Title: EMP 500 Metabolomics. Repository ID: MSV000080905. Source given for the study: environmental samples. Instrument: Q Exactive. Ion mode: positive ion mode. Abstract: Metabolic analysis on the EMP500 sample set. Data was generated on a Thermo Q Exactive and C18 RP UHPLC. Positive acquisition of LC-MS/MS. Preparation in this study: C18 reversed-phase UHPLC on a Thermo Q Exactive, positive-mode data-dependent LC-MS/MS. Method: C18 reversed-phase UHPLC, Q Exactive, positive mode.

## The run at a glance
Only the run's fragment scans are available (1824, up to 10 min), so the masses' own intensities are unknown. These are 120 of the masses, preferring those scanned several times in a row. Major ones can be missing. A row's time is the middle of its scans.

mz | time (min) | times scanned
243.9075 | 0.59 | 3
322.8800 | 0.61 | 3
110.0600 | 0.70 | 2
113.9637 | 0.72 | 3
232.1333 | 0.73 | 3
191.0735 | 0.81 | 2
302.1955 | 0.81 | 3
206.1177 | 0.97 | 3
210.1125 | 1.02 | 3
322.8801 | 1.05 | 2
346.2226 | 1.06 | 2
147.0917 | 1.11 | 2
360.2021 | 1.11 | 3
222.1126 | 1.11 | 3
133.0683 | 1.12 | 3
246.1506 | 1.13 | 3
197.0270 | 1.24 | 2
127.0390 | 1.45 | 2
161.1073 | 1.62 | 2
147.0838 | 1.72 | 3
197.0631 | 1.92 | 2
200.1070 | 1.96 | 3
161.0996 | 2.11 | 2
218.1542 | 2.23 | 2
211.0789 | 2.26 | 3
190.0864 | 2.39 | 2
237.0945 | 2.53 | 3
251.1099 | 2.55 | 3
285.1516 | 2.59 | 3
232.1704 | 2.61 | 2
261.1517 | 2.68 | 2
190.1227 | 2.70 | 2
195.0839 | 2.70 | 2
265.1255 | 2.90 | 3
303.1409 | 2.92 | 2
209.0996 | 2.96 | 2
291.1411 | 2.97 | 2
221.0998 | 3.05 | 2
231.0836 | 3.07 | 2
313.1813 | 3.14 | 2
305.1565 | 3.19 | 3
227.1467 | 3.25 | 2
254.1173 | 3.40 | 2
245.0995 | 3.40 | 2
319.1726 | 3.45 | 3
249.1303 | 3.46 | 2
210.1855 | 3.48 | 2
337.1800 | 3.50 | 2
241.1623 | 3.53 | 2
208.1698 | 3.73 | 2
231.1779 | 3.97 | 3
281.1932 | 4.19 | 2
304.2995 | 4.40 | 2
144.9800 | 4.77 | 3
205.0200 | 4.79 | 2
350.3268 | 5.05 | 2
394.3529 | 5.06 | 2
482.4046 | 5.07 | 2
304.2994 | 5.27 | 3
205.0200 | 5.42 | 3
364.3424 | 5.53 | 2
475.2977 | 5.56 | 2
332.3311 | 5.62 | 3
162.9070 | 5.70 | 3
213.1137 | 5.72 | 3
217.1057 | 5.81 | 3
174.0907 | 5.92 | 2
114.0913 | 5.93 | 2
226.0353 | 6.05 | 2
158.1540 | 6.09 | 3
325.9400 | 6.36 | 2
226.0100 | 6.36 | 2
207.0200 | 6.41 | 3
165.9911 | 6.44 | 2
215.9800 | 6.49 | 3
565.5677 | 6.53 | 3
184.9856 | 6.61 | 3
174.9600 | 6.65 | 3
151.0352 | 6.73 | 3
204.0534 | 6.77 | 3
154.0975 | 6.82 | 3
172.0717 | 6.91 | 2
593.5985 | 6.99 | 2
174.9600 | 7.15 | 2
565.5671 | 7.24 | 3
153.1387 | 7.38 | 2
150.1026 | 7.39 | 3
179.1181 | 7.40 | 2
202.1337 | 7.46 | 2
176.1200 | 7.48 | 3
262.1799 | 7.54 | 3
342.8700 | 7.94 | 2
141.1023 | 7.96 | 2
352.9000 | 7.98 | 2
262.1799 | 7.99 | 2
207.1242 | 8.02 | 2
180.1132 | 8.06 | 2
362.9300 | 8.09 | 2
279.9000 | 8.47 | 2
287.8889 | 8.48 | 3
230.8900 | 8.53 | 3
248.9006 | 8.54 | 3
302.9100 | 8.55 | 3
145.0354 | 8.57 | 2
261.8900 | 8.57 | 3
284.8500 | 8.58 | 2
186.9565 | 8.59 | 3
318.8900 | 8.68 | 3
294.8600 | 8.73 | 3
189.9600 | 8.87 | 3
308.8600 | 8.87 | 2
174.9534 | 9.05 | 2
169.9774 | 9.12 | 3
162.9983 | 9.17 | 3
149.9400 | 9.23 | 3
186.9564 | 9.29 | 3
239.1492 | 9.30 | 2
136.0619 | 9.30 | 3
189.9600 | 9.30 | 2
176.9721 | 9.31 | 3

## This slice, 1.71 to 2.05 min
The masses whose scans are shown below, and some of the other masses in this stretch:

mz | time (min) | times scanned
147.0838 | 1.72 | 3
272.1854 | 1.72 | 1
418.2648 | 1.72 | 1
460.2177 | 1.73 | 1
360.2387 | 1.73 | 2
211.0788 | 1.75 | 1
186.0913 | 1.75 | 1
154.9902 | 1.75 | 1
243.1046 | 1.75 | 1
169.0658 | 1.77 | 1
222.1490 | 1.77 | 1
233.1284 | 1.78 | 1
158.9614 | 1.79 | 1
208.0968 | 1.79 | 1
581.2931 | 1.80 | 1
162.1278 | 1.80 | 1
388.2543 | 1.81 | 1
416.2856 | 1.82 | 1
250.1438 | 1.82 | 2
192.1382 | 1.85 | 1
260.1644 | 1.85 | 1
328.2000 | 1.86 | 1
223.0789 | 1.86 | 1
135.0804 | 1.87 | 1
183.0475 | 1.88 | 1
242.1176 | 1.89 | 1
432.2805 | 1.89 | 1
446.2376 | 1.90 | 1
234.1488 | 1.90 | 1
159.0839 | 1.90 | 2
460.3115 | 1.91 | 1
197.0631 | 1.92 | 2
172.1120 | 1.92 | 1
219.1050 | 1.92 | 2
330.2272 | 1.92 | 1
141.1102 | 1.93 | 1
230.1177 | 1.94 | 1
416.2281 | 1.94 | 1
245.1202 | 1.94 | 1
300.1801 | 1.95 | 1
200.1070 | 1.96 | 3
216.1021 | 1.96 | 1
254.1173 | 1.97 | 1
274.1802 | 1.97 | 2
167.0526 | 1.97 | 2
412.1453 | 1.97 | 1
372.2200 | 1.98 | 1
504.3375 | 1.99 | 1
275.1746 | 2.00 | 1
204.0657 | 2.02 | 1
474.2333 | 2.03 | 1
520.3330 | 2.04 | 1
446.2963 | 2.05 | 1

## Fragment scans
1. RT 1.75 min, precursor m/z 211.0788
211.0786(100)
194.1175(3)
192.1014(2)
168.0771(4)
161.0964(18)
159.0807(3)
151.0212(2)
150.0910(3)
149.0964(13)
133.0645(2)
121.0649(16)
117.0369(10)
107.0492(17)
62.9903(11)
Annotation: Best ion formula, uncertain: C11H15O2S+. Estimated probability 0.82.
Fragment ions: 211.0786 = C11H15O2S+ (precursor) | 161.0964 = C11H13O+ (loss of H2OS) | 159.0807 = C11H11O+ | 151.0212 = C8H7OS+ (loss of C3H8O) | 149.0964 = C10H13O+ (loss of CH2OS) | 133.0645 = C9H9O+ (loss of C2H6OS) | 121.0649 = C8H9O+ (loss of C3H6OS) | 117.0369 = C5H9OS+ (loss of C6H6O) | 107.0492 = C7H7O+ | 62.9903 = CH3OS+

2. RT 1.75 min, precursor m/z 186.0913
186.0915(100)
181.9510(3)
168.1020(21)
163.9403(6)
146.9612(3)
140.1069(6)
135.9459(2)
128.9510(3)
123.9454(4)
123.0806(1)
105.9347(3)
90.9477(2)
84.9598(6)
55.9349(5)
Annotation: Composition C12H12NO+; not identified further. Possibly formed in the source.

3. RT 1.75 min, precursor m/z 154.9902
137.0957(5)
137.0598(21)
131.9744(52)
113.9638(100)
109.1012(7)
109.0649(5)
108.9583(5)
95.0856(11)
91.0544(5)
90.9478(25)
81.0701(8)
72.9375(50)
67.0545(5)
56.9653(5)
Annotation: Reads as inorganic or metal-containing ion. Estimated probability 0.80.

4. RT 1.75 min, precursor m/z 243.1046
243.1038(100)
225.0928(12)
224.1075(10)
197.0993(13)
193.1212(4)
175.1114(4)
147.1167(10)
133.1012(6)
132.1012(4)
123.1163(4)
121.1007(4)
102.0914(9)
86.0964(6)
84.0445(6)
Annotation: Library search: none. Formula: undetermined. Losses from the precursor: CH2O2 to 197.0993. Low-mass fragments fit 147.1167 C11H15+, 133.1012 C10H13+, 123.1163 C9H15+, 121.1007 C9H13+, 84.0445 C4H6NO+.

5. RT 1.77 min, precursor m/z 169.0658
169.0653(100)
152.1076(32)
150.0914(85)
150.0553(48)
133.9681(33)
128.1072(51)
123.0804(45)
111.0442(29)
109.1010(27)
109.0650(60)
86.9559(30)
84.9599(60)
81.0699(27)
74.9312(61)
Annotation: Best ion formula, uncertain: C7H14NaOS+. This ion alone may not settle the call. Much of the strong signal is not assigned to this ion.

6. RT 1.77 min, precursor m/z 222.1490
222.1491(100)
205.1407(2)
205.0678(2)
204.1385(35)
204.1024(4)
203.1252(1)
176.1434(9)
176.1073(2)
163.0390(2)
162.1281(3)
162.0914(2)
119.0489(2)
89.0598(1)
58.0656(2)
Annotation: Composition C13H20NO2+; not identified further. Estimated probability 0.99.
Fragment ions: 222.1491 = C13H20NO2+ (precursor) | 204.1385 = C13H18NO+ (loss of H2O) | 176.1434 = C12H18N+ (loss of CH2O2) | 176.1073 = C11H14NO+ (loss of C2H6O) | 162.1281 = C11H16N+ (loss of C2H4O2) | 162.0914 = C10H12NO+ (loss of C3H8O) | 119.0489 = C8H7O+ | 58.0656 = C3H8N+

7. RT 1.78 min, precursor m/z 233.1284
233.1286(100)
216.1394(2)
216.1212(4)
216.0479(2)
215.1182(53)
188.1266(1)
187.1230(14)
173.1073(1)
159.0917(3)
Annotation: Composition C13H17N2O2+; not identified further. Estimated probability 1.00.
Fragment ions: 233.1286 = C13H17N2O2+ (precursor) | 215.1182 = C13H15N2O+ (loss of H2O) | 187.1230 = C12H15N2+ (loss of CH2O2) | 159.0917 = C10H11N2+ (loss of C3H6O2)

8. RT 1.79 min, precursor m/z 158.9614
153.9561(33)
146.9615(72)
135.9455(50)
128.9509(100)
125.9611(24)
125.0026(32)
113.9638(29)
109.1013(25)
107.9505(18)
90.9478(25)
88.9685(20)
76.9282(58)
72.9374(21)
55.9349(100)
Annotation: Reads as salt cluster ion. Estimated probability 0.80.

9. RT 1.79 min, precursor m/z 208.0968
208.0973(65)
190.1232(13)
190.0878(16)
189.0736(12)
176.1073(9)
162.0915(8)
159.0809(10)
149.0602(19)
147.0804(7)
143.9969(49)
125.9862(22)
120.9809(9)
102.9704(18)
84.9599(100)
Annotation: Composition C11H14NO3+; not identified further. A better scan would help confirm this. Much of the strong signal is not assigned to this ion.

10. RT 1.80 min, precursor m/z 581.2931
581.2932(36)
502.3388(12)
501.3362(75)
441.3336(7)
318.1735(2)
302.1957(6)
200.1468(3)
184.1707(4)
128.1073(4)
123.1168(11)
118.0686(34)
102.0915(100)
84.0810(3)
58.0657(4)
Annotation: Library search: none. Ranked ion formulas (unconfirmed): C26H49N2O8S2+ 0.12. Losses from the precursor: SO3 to 501.3362. Low-mass fragments fit 123.1168 C9H15+.

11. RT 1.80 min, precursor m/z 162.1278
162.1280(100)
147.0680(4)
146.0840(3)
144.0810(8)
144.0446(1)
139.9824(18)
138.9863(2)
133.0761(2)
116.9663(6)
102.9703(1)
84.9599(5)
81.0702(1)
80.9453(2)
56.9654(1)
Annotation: Composition C11H16N+; not identified further. A better scan would help confirm this.

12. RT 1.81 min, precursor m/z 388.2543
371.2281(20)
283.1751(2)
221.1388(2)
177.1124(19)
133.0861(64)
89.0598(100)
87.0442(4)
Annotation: [M+NH4]+ of C16H34O9: Octaethylene glycol, OCCOCCOCCOCCOCCOCCOCCOCCO. Estimated probability 0.91. Class: Organooxygen compounds.
Fragment ions: 371.2281 = C16H35O9+ (loss of NH3) | 177.1124 = C8H17O4+ | 133.0861 = C6H13O3+ | 89.0598 = C4H9O2+
Possible structures for C16H34O9 [M+NH4]+ (probability): Octaethylene glycol, OCCOCCOCCOCCOCCOCCOCCOCCO 0.91 | not listed 0.09

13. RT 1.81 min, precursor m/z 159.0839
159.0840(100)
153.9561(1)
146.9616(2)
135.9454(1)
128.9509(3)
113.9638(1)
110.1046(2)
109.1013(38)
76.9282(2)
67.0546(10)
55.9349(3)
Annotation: Likely formula C8H14OS ([M+H]+, ion C8H15OS+). Estimated probability 0.74.
Fragment ions: 159.0840 = C8H15OS+ (precursor) | 109.1013 = C8H13+ (loss of H2OS) | 67.0546 = C5H7+ (loss of C3H8OS)

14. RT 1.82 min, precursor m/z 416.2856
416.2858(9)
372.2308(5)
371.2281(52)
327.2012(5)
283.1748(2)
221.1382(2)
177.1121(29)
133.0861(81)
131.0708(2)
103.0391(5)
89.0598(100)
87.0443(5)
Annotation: Likely formula C18H38O9 ([M+NH4]+, ion C18H42NO9+). Estimated probability 0.84. Class: Organooxygen compounds.
Fragment ions: 416.2858 = C18H42NO9+ (precursor) | 371.2281 = C16H35O9+ (loss of C2H7N) | 327.2012 = C14H31O8+ (loss of C4H11NO) | 177.1121 = C8H17O4+ | 133.0861 = C6H13O3+ | 103.0391 = C4H7O3+ | 89.0598 = C4H9O2+ | 87.0443 = C4H7O2+
Possible structures for C18H38O9 [M+NH4]+ (probability): 3,6,9,12,15,18,21,24-octaoxahexacosan-1-ol, CCOCCOCCOCCOCCOCCOCCOCCOCCO 0.41 | not listed 0.59

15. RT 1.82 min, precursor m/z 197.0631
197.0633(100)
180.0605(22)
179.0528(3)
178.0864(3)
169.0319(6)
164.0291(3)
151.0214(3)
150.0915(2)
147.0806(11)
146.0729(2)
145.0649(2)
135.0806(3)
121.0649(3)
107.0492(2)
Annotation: Likely formula C10H12O2S ([M+H]+, ion C10H13O2S+). Estimated probability 0.73.
Fragment ions: 197.0633 = C10H13O2S+ (precursor) | 180.0605 = C10H12OS+• | 179.0528 = C10H11OS+ (loss of H2O) | 169.0319 = C8H9O2S+ (loss of C2H4) | 164.0291 = C9H8OS+• | 151.0214 = C8H7OS+ (loss of C2H6O) | 147.0806 = C10H11O+ (loss of H2OS) | 145.0649 = C10H9O+ | 135.0806 = C9H11O+ (loss of CH2OS) | 121.0649 = C8H9O+ (loss of C2H4OS) | 107.0492 = C7H7O+ (loss of C3H6OS)

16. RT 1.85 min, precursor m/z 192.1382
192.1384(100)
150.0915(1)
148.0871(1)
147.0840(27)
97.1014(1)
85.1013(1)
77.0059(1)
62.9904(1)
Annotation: Best ion formula, uncertain: C12H18NO+.

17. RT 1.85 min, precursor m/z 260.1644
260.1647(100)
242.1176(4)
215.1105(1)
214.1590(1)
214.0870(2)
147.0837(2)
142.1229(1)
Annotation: Composition C16H22NO2+; not identified further. A better scan would help confirm this.

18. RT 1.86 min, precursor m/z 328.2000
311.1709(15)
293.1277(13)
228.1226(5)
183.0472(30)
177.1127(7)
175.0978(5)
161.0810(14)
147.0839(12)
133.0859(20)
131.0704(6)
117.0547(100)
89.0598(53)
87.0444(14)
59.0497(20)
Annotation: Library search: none. Formula: undetermined. Low-mass fragments fit 117.0547 C5H9O3+, 89.0598 C4H9O2+, 87.0444 C4H7O2+, 59.0497 C3H7O+.

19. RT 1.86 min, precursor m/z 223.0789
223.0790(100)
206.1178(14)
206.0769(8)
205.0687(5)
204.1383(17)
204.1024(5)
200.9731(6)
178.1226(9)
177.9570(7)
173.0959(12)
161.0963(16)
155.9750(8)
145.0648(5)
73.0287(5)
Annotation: Best ion formula, uncertain: C12H15O2S+.

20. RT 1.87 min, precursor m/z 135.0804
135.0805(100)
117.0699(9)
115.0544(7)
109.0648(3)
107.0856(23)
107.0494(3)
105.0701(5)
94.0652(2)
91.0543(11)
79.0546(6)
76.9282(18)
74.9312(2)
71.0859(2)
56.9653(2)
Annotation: Composition C9H11O+; not identified further. Estimated probability 1.00.
Fragment ions: 135.0805 = C9H11O+ (precursor) | 117.0699 = C9H9+ (loss of H2O) | 109.0648 = C7H9O+ (loss of C2H2) | 107.0856 = C8H11+ (loss of CO) | 107.0494 = C7H7O+ (loss of C2H4) | 105.0701 = C8H9+ (loss of CH2O) | 91.0543 = C7H7+ (loss of C2H4O) | 79.0546 = C6H7+ (loss of C3H4O)
Possible structures for C9H10O [M+H]+ (probability): Cinnamic alcohol, OCC=Cc1ccccc1 0.13 | not listed 0.87

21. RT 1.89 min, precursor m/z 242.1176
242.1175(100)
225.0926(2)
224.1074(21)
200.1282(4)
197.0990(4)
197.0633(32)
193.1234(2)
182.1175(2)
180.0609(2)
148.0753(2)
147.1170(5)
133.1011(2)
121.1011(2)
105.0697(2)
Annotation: Composition C15H16NO2+; not identified further. A better scan would help confirm this.

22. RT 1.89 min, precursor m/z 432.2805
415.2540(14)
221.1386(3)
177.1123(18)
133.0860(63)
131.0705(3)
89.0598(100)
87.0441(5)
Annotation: [M+NH4]+ of C18H38O10, probably Nonaethylene glycol, OCCOCCOCCOCCOCCOCCOCCOCCOCCO. Estimated probability 0.88. Class: Organooxygen compounds.
Fragment ions: 415.2540 = C18H39O10+ (loss of NH3) | 177.1123 = C8H17O4+ | 133.0860 = C6H13O3+ | 89.0598 = C4H9O2+ | 87.0441 = C4H7O2+
Possible structures for C18H38O10 [M+NH4]+ (probability): Nonaethylene glycol, OCCOCCOCCOCCOCCOCCOCCOCCOCCO 0.88 | not listed 0.12

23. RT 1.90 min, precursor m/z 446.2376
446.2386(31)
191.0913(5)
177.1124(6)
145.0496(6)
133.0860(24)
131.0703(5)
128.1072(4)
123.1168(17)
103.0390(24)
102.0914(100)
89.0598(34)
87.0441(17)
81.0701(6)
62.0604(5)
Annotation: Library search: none. Ranked ion formulas (unconfirmed): C21H36NO9+ 0.72. Under C21H36NO9+: fragments: 191.0913 C8H15O5+, 177.1124 C8H17O4+, 145.0496 C6H9O4+, 133.0860 C6H13O3+, 131.0703 C6H11O3+, 123.1168 C9H15+, 103.0390 C4H7O3+, 89.0598 C4H9O2+, 87.0441 C4H7O2+, 81.0701 C6H9+.

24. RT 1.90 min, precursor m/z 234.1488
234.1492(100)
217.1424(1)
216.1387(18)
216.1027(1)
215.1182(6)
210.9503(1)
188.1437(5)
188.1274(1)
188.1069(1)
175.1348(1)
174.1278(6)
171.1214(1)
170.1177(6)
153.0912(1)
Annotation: Composition C14H20NO2+; not identified further. Estimated probability 0.99.
Fragment ions: 234.1492 = C14H20NO2+ (precursor) | 216.1387 = C14H18NO+ (loss of H2O) | 188.1437 = C13H18N+ (loss of CH2O2) | 188.1069 = C12H14NO+ (loss of C2H6O) | 174.1278 = C12H16N+ (loss of C2H4O2) | 170.1177 = C9H16NO2+ (loss of C5H4) | 153.0912 = C9H13O2+ (loss of C5H7N)

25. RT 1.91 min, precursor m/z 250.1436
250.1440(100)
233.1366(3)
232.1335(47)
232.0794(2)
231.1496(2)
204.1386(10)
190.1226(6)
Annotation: Composition C14H20NO3+; not identified further. Estimated probability 1.00.
Fragment ions: 250.1440 = C14H20NO3+ (precursor) | 232.1335 = C14H18NO2+ (loss of H2O) | 204.1386 = C13H18NO+ (loss of CH2O2) | 190.1226 = C12H16NO+ (loss of C2H4O2)

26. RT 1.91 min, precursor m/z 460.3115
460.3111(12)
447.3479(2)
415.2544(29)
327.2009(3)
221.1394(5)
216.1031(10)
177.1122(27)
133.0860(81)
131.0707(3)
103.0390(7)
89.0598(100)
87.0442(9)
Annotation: Tentatively PEG-10EO, CCOCCOCCOCCOCCOCCOCCOCCOCCOCCO (C20H42O10, [M+NH4]+). Estimated probability 0.55.
Fragment ions: 460.3111 = C20H46NO10+ (precursor) | 415.2544 = C18H39O10+ (loss of C2H7N) | 221.1394 = C10H21O5+ | 216.1031 = C13H14NO2+ | 177.1122 = C8H17O4+ | 133.0860 = C6H13O3+ | 103.0390 = C4H7O3+ | 89.0598 = C4H9O2+ | 87.0442 = C4H7O2+
Possible structures for C20H42O10 [M+NH4]+ (probability): PEG-10EO, CCOCCOCCOCCOCCOCCOCCOCCOCCOCCO 0.55 | not listed 0.45

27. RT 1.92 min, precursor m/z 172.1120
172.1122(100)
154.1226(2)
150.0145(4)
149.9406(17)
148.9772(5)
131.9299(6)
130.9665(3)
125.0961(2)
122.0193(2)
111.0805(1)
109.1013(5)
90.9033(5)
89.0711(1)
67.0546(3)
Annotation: Best ion formula, uncertain: C12H14N+. This ion alone may not settle the call.

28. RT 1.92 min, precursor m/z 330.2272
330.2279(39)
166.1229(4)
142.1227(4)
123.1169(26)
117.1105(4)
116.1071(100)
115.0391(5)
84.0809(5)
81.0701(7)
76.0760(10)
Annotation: Likely formula C17H31NO5 ([M+H]+, ion C17H32NO5+). Estimated probability 0.97. Class: Fatty Acyls.
Fragment ions: 330.2279 = C17H32NO5+ (precursor) | 123.1169 = C9H15+ | 116.1071 = C6H14NO+ | 115.0391 = C5H7O3+ | 84.0809 = C5H10N+ | 81.0701 = C6H9+ | 76.0760 = C3H10NO+
Possible structures for C17H31NO5 [M+H]+ (probability): COCCN1C(C)(C)CC(OC(=O)CCCC(=O)O)CC1(C)C (in silico) 0.09 | COCCN1C(C)(C)CC(OC(=O)CCC(=O)OC)CC1(C)C (in silico) 0.06 | not listed 0.85

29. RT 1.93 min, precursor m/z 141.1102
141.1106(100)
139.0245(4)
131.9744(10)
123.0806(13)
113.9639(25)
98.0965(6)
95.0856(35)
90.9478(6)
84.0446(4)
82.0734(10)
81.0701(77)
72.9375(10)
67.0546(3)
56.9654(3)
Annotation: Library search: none. Formula: undetermined.

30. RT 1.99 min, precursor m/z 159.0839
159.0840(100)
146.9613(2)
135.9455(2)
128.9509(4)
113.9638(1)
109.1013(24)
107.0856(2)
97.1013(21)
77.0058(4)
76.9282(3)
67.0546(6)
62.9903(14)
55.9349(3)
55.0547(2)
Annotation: Likely formula C8H14OS ([M+H]+, ion C8H15OS+). Estimated probability 0.76.
Fragment ions: 159.0840 = C8H15OS+ (precursor) | 109.1013 = C8H13+ (loss of H2OS) | 107.0856 = C8H11+ | 97.1013 = C7H13+ (loss of CH2OS) | 77.0058 = C2H5OS+ (loss of C6H10) | 67.0546 = C5H7+ (loss of C3H8OS) | 62.9903 = CH3OS+ (loss of C7H12) | 55.0547 = C4H7+
Possible structures for C8H14OS [M+H]+ (probability): 1-oxido-4-propan-2-ylidenethian-1-ium, CC(C)=C1CC[S+]([O-])CC1 0.05 | O=S=CCC1CCCCC1 (in silico) 0.05 | not listed 0.90

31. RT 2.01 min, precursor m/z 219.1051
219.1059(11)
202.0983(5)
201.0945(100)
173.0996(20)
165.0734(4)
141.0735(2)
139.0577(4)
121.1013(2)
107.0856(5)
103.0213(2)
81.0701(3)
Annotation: Likely formula C10H18O3S ([M+H]+, ion C10H19O3S+). Estimated probability 0.98.
Fragment ions: 219.1059 = C10H19O3S+ (precursor) | 201.0945 = C10H17O2S+ (loss of H2O) | 173.0996 = C9H17OS+ (loss of CH2O2) | 139.0577 = C8H11S+ | 107.0856 = C8H11+

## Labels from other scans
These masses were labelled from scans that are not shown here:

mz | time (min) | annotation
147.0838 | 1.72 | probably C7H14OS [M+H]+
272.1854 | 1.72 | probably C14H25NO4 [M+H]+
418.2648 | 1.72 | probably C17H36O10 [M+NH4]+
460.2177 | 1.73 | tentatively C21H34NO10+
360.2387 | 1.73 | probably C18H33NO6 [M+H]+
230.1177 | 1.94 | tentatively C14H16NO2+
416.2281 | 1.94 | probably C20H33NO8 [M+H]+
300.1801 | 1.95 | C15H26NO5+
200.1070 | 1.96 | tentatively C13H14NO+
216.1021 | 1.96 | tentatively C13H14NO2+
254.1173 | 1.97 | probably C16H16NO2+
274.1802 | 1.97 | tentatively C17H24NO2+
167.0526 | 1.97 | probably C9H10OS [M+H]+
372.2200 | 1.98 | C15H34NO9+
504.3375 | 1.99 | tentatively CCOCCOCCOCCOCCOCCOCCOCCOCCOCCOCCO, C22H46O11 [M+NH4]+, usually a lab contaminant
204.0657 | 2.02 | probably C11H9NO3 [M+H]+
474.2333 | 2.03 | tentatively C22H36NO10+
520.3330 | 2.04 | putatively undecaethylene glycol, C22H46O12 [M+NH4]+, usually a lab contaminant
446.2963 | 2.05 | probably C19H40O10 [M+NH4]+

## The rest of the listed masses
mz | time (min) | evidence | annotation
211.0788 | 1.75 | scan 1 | tentatively C11H15O2S+
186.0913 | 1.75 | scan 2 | probably C12H12NO+
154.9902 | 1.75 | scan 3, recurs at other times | probably an inorganic or metal-containing ion (perhaps background, or a peak's tail)
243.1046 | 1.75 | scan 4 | not assigned
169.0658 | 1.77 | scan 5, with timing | probably [M+Na]+ of the molecule that gives 147.0838 (C7H14OS)
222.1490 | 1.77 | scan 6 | C13H20NO2+
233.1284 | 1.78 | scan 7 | C13H17N2O2+
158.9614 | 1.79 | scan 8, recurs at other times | probably a salt cluster ion (perhaps background, or a peak's tail)
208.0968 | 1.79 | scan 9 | probably C11H14NO3+ (the spectrum may be mixed)
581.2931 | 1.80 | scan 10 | not assigned
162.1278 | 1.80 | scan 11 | probably C11H16N+
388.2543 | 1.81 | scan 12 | Octaethylene glycol, C16H34O9 [M+NH4]+, usually a lab contaminant
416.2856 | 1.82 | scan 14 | probably C18H38O9 [M+NH4]+, in a PEG-type series, so probably a contaminant
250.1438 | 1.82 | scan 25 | C14H20NO3+
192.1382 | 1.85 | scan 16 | tentatively C12H18NO+
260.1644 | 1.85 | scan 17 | probably C16H22NO2+
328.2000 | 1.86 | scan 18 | not assigned
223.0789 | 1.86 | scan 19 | tentatively C12H15O2S+
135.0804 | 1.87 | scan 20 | C9H11O+
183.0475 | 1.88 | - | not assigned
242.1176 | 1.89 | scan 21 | probably C15H16NO2+
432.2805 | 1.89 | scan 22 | likely Nonaethylene glycol, C18H38O10 [M+NH4]+, usually a lab contaminant
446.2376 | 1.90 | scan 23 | not assigned
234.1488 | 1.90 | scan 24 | C14H20NO2+
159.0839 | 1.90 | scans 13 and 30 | probably C8H14OS [M+H]+
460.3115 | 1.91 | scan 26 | tentatively PEG-10EO, C20H42O10 [M+NH4]+, usually a lab contaminant
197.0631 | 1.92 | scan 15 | probably C10H12O2S [M+H]+
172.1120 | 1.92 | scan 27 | tentatively C12H14N+
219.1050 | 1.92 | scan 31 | probably C10H18O3S [M+H]+
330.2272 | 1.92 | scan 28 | probably C17H31NO5 [M+H]+
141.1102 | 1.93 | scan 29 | not assigned
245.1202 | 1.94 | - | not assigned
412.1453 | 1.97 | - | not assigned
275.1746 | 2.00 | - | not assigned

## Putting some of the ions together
- At 1.72 min, 2 masses probably come from one molecule, C7H14OS: 147.0838 [M+H]+ and 169.0658 [M+Na]+.